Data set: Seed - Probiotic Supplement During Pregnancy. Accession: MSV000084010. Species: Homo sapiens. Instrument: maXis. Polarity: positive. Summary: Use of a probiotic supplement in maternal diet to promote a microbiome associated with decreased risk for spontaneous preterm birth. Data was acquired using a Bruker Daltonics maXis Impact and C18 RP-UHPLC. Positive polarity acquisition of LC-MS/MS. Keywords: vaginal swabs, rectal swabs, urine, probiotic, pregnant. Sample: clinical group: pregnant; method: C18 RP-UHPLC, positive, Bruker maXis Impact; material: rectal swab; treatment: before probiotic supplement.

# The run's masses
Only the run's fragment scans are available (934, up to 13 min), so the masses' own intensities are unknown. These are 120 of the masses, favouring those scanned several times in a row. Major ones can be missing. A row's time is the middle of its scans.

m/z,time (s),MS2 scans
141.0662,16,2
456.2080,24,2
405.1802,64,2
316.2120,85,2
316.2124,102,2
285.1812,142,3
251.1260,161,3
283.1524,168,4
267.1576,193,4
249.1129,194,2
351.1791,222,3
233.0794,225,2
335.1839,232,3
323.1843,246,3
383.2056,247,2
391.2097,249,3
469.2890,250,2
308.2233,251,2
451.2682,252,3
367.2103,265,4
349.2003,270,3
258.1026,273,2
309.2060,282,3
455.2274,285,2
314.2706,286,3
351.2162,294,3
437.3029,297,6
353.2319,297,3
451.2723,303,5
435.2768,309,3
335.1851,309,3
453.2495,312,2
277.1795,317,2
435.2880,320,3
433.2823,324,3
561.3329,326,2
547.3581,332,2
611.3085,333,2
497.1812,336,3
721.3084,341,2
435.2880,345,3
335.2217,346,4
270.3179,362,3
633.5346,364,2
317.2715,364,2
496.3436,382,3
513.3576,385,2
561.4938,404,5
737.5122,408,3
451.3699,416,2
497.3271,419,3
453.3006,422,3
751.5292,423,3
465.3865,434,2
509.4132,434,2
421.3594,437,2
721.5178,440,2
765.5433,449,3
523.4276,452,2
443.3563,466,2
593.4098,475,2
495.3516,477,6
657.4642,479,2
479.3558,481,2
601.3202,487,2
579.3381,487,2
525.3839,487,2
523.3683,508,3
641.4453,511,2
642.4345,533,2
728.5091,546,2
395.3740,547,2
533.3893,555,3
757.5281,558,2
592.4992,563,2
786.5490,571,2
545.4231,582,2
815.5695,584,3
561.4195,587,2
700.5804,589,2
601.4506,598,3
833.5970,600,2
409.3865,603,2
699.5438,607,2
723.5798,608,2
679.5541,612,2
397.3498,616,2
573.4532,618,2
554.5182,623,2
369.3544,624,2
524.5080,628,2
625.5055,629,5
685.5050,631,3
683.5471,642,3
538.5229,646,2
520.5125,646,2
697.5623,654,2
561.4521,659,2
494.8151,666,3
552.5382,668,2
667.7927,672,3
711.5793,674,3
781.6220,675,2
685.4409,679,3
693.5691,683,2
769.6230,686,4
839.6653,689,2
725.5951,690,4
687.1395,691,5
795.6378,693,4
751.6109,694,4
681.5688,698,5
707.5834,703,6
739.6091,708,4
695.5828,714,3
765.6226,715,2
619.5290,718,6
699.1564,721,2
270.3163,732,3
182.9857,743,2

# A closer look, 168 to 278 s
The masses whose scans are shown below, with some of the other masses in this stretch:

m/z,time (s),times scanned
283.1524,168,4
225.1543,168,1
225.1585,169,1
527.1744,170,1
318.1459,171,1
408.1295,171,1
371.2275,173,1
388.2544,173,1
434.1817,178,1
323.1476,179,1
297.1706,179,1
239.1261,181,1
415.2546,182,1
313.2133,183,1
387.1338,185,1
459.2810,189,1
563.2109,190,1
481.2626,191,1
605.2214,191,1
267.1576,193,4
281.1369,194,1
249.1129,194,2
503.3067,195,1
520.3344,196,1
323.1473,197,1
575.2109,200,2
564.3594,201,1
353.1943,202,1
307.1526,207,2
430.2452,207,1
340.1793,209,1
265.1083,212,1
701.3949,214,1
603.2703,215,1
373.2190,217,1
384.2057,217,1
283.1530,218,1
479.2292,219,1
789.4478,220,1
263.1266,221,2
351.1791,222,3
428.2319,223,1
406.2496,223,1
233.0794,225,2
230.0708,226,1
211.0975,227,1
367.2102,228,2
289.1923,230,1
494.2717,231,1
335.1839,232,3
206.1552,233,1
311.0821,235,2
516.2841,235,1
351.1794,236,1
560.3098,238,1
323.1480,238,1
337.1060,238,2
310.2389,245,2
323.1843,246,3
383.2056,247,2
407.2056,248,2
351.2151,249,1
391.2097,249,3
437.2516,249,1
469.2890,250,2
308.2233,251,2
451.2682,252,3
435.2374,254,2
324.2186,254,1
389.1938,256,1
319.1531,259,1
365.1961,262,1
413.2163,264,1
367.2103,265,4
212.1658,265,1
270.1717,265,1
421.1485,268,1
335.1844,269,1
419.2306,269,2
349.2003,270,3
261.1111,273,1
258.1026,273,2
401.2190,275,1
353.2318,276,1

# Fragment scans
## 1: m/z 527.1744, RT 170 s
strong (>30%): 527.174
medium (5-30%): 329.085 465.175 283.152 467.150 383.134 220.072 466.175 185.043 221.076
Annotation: C22H32NaO13+; most likely C22H32O13 as [M+Na]+. No structure assigned. Estimated probability 0.97. Likely class: Saccharolipids.
Peak formulas, by exact mass: 185.043 = C6H10NaO5+ | 329.085 = C12H18NaO9+ loss of C10H14O4 | 465.175 = C21H30NaO10+ loss of CH2O3 | 527.174 = C22H32NaO13+ (precursor)
Chance of each structure for C22H32O13 [M+Na]+: COc1cc(CC(O)CO)ccc1OC1OC(COC(=O)CC(C)(O)CC(=O)O)C(O)C(O)C1O (in silico): 0.17 | none of these: 0.83

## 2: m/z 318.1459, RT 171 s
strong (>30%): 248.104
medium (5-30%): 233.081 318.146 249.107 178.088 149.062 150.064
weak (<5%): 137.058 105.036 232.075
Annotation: C16H20N3O4+; most likely C16H19N3O4 as [M+H]+. No structure assigned. Estimated probability 0.96.
Peak formulas, by exact mass: 105.036 = C7H5O+ | 137.058 = C3H9N2O4+ loss of C13H11N | 149.062 = C9H9O2+ loss of C7H11N3O2 | 178.088 = C10H12NO2+ loss of C6H8N2O2 | 248.104 = C12H14N3O3+ loss of C4H6O | 318.146 = C16H20N3O4+ (precursor)

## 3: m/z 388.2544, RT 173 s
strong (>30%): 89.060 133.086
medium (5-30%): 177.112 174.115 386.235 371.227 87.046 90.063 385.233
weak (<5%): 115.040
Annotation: [M+NH4]+ of C16H34O9, probably Octaethylene glycol, OCCOCCOCCOCCOCCOCCOCCOCCO. Estimated probability 0.86. Likely class: Organooxygen compounds.
Peak formulas, by exact mass: 87.046 = C4H7O2+ | 89.060 = C4H9O2+ from *CCOCCO | 115.040 = C5H7O3+ | 133.086 = C6H13O3+ from *CCOCCOCCO | 174.115 = C8H16NO3+ | 177.112 = C8H17O4+ from *CCOCCOCCOCCO | 371.227 = C16H35O9+ loss of NH3
Chance of each structure for C16H34O9 [M+NH4]+: Octaethylene glycol, OCCOCCOCCOCCOCCOCCOCCOCCO: 0.86 | none of these: 0.14

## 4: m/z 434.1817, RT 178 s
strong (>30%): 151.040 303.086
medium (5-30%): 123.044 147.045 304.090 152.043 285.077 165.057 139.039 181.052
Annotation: Best ion formula, uncertain: C22H28NO8+. Estimated probability 0.66.
Peak formulas, by exact mass: 123.044 = C7H7O2+ | 139.039 = C7H7O3+ | 147.045 = C9H7O2+ | 151.040 = C8H7O3+ | 165.057 = C9H9O3+ | 181.052 = C9H9O4+ | 285.077 = C16H13O5+ loss of C6H15NO3 | 303.086 = C16H15O6+ loss of C6H13NO2

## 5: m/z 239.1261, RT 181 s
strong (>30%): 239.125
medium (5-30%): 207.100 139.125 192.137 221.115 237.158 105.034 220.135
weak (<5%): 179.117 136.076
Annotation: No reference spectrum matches. Formula: undetermined. Mass differences fit H2O to 221.115, CH4O to 207.100.

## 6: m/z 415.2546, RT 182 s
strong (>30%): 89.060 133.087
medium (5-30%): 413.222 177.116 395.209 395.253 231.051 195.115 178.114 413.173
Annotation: [M+H]+ of C18H38O10, probably Nonaethylene glycol, OCCOCCOCCOCCOCCOCCOCCOCCOCCO. Estimated probability 0.82. Likely class: Organooxygen compounds.
Peak formulas, by exact mass: 89.060 = C4H9O2+ from *CCOCCO | 133.087 = C6H13O3+ from *CCOCCOCCO
Chance of each structure for C18H38O10 [M+H]+: Nonaethylene glycol, OCCOCCOCCOCCOCCOCCOCCOCCOCCO: 0.82 | none of these: 0.18

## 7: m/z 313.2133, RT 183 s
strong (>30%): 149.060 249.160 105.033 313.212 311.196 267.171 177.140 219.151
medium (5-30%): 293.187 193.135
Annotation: Best ion formula, uncertain: C16H29N2O4+. This ion alone may not settle the call. Estimated probability 0.55.
Peak formulas, by exact mass: 105.033 = C7H5O+ | 149.060 = C9H9O2+ | 177.140 = C11H17N2+ loss of C5H12O4 | 193.135 = C11H17N2O+ loss of C5H12O3 | 219.151 = C13H19N2O+ | 249.160 = C14H21N2O2+ | 267.171 = C14H23N2O3+ loss of C2H6O | 313.212 = C16H29N2O4+ (precursor)

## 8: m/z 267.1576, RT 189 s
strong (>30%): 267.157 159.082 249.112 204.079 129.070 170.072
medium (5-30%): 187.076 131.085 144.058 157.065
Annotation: Best ion formula, uncertain: C13H24NaO4+. This scan alone may not settle the call.

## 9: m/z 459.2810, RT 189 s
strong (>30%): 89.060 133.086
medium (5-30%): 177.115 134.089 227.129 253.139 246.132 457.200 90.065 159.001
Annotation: [M+H]+ of C20H42O11, probably decaethylene glycol, OCCOCCOCCOCCOCCOCCOCCOCCOCCOCCO. Estimated probability 0.79. Likely class: Organooxygen compounds.
Peak formulas, by exact mass: 89.060 = C4H9O2+ from *CCOCCO | 133.086 = C6H13O3+ from *CCOCCOCCO | 177.115 = C8H17O4+ from *CCOCCOCCOCCO | 227.129 = C12H19O4+
Chance of each structure for C20H42O11 [M+H]+: decaethylene glycol, OCCOCCOCCOCCOCCOCCOCCOCCOCCOCCO: 0.79 | none of these: 0.21

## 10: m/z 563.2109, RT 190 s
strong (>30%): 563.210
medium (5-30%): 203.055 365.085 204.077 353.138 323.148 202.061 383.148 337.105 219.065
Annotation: Best ion formula, uncertain: C26H36NaO12+. Estimated probability 0.50.
Peak formulas, by exact mass: 337.105 = C18H18NaO5+ | 353.138 = C19H22NaO5+ | 365.085 = C15H18NaO9+ loss of C11H18O3 | 383.148 = C20H24NaO6+ loss of C6H12O6 | 563.210 = C26H36NaO12+ (precursor)

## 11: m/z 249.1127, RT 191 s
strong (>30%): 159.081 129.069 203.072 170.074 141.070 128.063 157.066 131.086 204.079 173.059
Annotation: Ion formula C14H17O4+; adduct and structure open. Estimated probability 1.00.
Peak formulas, by exact mass: 129.069 = C10H9+ loss of C4H8O4 | 131.086 = C10H11+ loss of C4H6O4 | 141.070 = C11H9+ loss of C3H8O4 | 157.066 = C11H9O+ loss of C3H8O3 | 159.081 = C11H11O+ loss of C3H6O3 | 203.072 = C12H11O3+ loss of C2H6O

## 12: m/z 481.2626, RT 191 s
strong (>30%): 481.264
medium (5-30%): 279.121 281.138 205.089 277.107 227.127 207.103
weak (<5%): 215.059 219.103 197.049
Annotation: Appears at about the same time as scan 9, and together they fit one molecule, C20H42O11, as [M+H]+ there and [M+Na]+ here. So this ion is probably C20H42NaO11+.

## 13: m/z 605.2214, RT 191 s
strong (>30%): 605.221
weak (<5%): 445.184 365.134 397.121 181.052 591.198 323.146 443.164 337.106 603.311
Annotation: [M+Na]+ of C28H38O13; a weak lead is Lyoniresinol 9'-glucoside, COc1cc(C2c3c(cc(OC)c(O)c3OC)CC(CO)C2COC2OC(CO)C(O)C(O)C2O)cc(OC)c1O or something close to it. This scan alone may not settle the call. Estimated probability 0.58.
Peak formulas, by exact mass: 181.052 = C9H9O4+ | 337.106 = C18H18NaO5+ | 365.134 = C11H25O13+ | 445.184 = C22H30NaO8+ loss of C6H8O5 | 605.221 = C28H38NaO13+ (precursor)

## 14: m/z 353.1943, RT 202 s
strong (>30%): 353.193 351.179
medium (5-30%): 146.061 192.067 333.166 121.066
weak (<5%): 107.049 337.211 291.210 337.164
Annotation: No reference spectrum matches. Tentative formulas, best first: C14H29N2O8+ 0.15.

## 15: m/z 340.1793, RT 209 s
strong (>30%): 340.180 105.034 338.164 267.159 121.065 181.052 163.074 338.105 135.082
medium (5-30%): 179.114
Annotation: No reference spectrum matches. Formula: undetermined.

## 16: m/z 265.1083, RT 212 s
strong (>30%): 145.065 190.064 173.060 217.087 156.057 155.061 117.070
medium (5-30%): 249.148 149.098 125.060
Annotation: Ion formula C14H17O5+; adduct and structure open. Estimated probability 0.97.
Peak formulas, by exact mass: 117.070 = C9H9+ loss of C5H8O5 | 125.060 = C7H9O2+ loss of C7H8O3 | 145.065 = C10H9O+ loss of C4H8O4 | 149.098 = C10H13O+ loss of C4H4O4 | 173.060 = C11H9O2+ loss of C3H8O3 | 217.087 = C13H13O3+ loss of CH4O2
Chance of each structure: COC(=O)C=CC=Cc1cc(OC)c(O)c(OC)c1 as [M+H]+: 0.06 | COc1cc(C2OCC3C(O)OCC23)cc(OC)c1O as [M+H-H2O]+: 0.05 | none of these: 0.89

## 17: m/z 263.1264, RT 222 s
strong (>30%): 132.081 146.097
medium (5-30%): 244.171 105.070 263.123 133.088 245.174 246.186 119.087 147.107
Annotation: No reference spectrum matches. Formula: undetermined. By mass alone: 119.087 C9H11+.

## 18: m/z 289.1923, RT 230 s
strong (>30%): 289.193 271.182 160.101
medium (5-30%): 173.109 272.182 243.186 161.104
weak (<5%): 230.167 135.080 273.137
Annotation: C17H25N2O2+; most likely C17H24N2O2 as [M+H]+. No structure assigned. Estimated probability 0.93.
Peak formulas, by exact mass: 173.109 = C11H13N2+ loss of C6H12O2 | 243.186 = C16H23N2+ loss of CH2O2 | 271.182 = C17H23N2O+ loss of H2O | 289.193 = C17H25N2O2+ (precursor)
Chance of each structure for C17H24N2O2 [M+H]+: Cc1cc2nc(CCCCCCCC(=O)O)[nH]c2cc1C (in silico): 0.12 | none of these: 0.88

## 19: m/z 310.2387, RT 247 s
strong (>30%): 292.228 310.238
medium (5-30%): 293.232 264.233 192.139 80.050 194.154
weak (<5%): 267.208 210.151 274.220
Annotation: Ion formula C18H32NO3+; adduct and structure open. Estimated probability 1.00.
Peak formulas, by exact mass: 80.050 = C5H6N+ | 192.139 = C12H18NO+ loss of C6H14O2 | 194.154 = C12H20NO+ loss of C6H12O2 | 210.151 = C12H20NO2+ loss of C6H12O | 264.233 = C17H30NO+ loss of CH2O2 | 274.220 = C18H28NO+ loss of 2 H2O | 292.228 = C18H30NO2+ loss of H2O | 310.238 = C18H32NO3+ (precursor)

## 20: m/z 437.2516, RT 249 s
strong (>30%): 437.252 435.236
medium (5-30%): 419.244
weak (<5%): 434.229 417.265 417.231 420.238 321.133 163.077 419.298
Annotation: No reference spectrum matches. Tentative formulas, best first: C19H37N2O9+ 0.34.

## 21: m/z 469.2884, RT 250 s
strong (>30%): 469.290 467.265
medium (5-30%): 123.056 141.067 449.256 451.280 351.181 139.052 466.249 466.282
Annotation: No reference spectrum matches. Formula: undetermined. Mass differences fit H2O to 451.280.

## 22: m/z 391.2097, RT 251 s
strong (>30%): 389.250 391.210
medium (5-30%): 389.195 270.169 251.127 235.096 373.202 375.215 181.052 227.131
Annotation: Best ion formula, uncertain: C20H32NaO6+. This scan alone may not settle the call.

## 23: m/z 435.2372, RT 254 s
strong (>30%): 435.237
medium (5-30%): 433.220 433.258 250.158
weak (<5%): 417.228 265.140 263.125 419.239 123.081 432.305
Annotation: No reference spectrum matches. Formula: undetermined. Mass differences fit H2O to 417.228.

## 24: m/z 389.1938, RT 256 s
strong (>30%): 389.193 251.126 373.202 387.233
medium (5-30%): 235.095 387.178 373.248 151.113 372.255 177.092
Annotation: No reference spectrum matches. Formula: undetermined.

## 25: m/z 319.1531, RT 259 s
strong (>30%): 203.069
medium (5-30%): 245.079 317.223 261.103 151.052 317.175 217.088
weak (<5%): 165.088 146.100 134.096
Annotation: Best ion formula, uncertain: C18H23O5+. This scan alone may not settle the call.

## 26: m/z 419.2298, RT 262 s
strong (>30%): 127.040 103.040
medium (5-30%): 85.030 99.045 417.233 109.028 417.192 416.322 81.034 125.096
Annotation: Best ion formula, uncertain: C20H35O9+.
Peak formulas, by exact mass: 81.034 = C5H5O+ | 85.030 = C4H5O2+ | 99.045 = C5H7O2+ | 103.040 = C4H7O3+ | 109.028 = C6H5O2+ | 125.096 = C8H13O+ | 127.040 = C6H7O3+

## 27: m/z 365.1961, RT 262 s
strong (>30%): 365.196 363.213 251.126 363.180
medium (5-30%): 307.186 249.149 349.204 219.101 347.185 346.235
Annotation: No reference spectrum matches. Formula: undetermined. Mass differences fit H2O to 347.185.

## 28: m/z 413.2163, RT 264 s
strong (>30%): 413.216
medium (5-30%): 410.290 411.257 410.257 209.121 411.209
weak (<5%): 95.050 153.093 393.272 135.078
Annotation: Best ion formula, uncertain: C19H34NaO8+. This ion alone may not settle the call. Estimated probability 0.78.
Peak formulas, by exact mass: 95.050 = C6H7O+ | 135.078 = C7H12NaO+ | 153.093 = C9H13O2+ | 209.121 = C12H17O3+ | 413.216 = C19H34NaO8+ (precursor)

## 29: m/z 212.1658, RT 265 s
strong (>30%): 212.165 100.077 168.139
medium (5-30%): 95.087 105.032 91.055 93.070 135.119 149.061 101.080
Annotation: Ion formula C12H22NO2+; adduct and structure open. Estimated probability 0.99.
Peak formulas, by exact mass: 91.055 = C7H7+ | 93.070 = C7H9+ loss of C5H13NO2 | 95.087 = C7H11+ loss of C5H11NO2 | 100.077 = C5H10NO+ loss of C7H12O | 135.119 = C10H15+ loss of C2H7NO2 | 168.139 = C10H18NO+ loss of C2H4O | 212.165 = C12H22NO2+ (precursor)

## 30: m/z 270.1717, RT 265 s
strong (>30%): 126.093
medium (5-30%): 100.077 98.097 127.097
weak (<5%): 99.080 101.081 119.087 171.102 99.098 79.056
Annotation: C14H24NO4+; most likely C14H23NO4 as [M+H]+. No structure assigned. Estimated probability 0.92.
Peak formulas, by exact mass: 98.097 = C6H12N+ loss of C8H12O4 | 100.077 = C5H10NO+ loss of C9H14O3 | 126.093 = C7H12NO+ loss of C7H12O3

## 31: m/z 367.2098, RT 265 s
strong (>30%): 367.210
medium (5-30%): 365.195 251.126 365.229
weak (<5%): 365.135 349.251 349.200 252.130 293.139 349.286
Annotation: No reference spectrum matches. Formula: undetermined. Mass differences fit H2O to 349.200.

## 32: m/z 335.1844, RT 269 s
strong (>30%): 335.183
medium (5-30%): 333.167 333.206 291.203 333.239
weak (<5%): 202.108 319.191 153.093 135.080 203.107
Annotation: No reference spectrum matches. Formula: undetermined.

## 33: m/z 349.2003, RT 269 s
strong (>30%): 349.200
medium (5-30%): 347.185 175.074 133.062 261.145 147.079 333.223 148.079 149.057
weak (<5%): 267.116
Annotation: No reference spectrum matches. Tentative formulas, best first: C15H29N2O7+ 0.10.

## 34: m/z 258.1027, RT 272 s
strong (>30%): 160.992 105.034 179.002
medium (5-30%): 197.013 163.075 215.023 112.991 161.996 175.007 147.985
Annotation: Likely metal adduct ion. Estimated probability 0.55.

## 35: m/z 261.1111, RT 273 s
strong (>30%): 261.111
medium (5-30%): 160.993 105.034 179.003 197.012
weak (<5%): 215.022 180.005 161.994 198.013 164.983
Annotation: Likely calcium adduct ion: CaC10H23NO2S+. Estimated probability 0.59.

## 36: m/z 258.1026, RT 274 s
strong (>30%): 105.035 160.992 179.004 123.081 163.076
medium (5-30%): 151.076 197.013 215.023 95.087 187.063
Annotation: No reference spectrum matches. Formula: undetermined. By mass alone: 95.087 C7H11+.

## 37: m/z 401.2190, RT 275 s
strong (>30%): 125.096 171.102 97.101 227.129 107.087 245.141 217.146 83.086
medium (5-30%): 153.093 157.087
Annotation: Best ion formula, uncertain: C20H33O8+. Estimated probability 0.78.
Peak formulas, by exact mass: 83.086 = C6H11+ | 97.101 = C7H13+ | 107.087 = C8H11+ | 125.096 = C8H13O+ | 153.093 = C9H13O2+ | 157.087 = C8H13O3+ | 171.102 = C9H15O3+ | 217.146 = C11H21O4+ loss of C9H12O4 | 227.129 = C12H19O4+ loss of C8H14O4 | 245.141 = C12H21O5+ loss of C8H12O3

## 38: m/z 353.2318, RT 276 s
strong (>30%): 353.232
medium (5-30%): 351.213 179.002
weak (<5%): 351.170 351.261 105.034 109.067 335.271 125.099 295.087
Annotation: Best ion formula, uncertain: C18H34NaO5+. This scan alone may not settle the call.

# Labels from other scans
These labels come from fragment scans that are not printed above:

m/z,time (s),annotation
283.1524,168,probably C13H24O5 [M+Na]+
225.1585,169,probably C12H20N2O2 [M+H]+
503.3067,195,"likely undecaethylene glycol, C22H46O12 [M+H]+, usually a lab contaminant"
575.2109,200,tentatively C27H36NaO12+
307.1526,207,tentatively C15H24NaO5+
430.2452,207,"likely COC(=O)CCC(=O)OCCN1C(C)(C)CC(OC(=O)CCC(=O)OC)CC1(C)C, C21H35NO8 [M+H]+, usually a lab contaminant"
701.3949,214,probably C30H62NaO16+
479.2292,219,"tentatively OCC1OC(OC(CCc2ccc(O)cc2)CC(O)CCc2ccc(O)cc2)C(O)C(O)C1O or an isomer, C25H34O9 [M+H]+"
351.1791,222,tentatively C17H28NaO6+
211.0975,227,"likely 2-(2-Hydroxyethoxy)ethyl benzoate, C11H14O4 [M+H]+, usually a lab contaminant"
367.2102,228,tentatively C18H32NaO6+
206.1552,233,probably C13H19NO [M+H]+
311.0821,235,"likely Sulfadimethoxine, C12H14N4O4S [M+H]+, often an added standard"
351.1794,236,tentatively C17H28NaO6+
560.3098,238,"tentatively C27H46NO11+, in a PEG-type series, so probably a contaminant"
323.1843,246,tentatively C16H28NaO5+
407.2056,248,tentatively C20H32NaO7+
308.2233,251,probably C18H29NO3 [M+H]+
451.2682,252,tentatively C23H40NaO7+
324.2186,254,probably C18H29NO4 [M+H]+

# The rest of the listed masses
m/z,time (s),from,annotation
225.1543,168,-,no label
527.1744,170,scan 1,probably C22H32O13 [M+Na]+
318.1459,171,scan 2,probably C16H19N3O4 [M+H]+
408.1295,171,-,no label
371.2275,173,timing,"probably [M+H]+ of the molecule that gives 388.2544 (likely Octaethylene glycol), usually a lab contaminant"
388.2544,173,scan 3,"likely Octaethylene glycol, C16H34O9 [M+NH4]+, usually a lab contaminant"
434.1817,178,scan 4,tentatively C22H28NO8+
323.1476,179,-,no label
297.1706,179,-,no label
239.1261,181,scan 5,no label
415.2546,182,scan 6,"likely Nonaethylene glycol, C18H38O10 [M+H]+, usually a lab contaminant"
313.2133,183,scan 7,tentatively C16H29N2O4+
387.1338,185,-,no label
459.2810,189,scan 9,"likely decaethylene glycol, C20H42O11 [M+H]+, usually a lab contaminant"
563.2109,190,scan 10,tentatively C26H36NaO12+
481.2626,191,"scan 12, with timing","probably [M+Na]+ of the molecule that gives 459.2810 (likely decaethylene glycol), usually a lab contaminant"
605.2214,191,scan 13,"tentatively Lyoniresinol 9'-glucoside or an isomer, C28H38O13 [M+Na]+"
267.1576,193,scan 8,tentatively C13H24NaO4+
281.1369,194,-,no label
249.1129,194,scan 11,C14H17O4+
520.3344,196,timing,"probably [M+NH4]+ of the molecule that gives 503.3067 (likely undecaethylene glycol), usually a lab contaminant"
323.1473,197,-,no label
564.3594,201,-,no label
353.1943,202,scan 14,no label
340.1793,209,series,"probably a PEG-type polymer or detergent, one of a series with steps of C2H4O"
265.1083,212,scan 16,C14H17O5+
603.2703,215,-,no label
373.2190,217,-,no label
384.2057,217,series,"probably a PEG-type polymer or detergent, one of a series with steps of C2H4O"
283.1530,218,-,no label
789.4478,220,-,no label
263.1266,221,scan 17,no label
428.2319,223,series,"probably a PEG-type polymer or detergent, one of a series with steps of C2H4O"
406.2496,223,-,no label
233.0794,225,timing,"probably [M+Na]+ of the molecule that gives 211.0975 (likely 2-(2-Hydroxyethoxy)ethyl benzoate), usually a lab contaminant"
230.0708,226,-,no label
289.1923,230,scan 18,probably C17H24N2O2 [M+H]+
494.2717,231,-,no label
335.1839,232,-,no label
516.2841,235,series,"probably a PEG-type polymer or detergent, one of a series with steps of C2H4O"
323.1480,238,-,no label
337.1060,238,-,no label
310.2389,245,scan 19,C18H32NO3+
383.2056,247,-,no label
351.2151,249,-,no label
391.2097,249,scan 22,tentatively C20H32NaO6+
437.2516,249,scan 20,no label
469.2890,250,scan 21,no label
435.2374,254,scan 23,no label
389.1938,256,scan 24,no label
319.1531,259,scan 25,tentatively C18H23O5+
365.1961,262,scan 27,no label
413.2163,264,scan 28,tentatively C19H34NaO8+
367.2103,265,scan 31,no label
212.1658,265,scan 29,C12H22NO2+
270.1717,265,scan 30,probably C14H23NO4 [M+H]+
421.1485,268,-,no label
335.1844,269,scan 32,no label
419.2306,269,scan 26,tentatively C20H35O9+
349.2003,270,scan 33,no label
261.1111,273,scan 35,probably a calcium adduct ion
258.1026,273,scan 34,probably a metal adduct ion
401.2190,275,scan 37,tentatively C20H33O8+
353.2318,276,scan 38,tentatively C18H34NaO5+

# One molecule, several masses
- At 173 s, 2 masses probably come from one molecule, likely Octaethylene glycol (C16H34O9), usually a lab contaminant: 388.2544 [M+NH4]+ and 371.2275 [M+H]+.
- At 189 s, 2 masses probably come from one molecule, likely decaethylene glycol (C20H42O11), usually a lab contaminant: 459.2810 [M+H]+ and 481.2626 [M+Na]+.
- At 195 s, 2 masses probably come from one molecule, likely undecaethylene glycol (C22H46O12), usually a lab contaminant: 503.3067 [M+H]+ and 520.3344 [M+NH4]+.
- At 227 s, 2 masses probably come from one molecule, likely 2-(2-Hydroxyethoxy)ethyl benzoate (C11H14O4), usually a lab contaminant: 211.0975 [M+H]+ and 233.0794 [M+Na]+.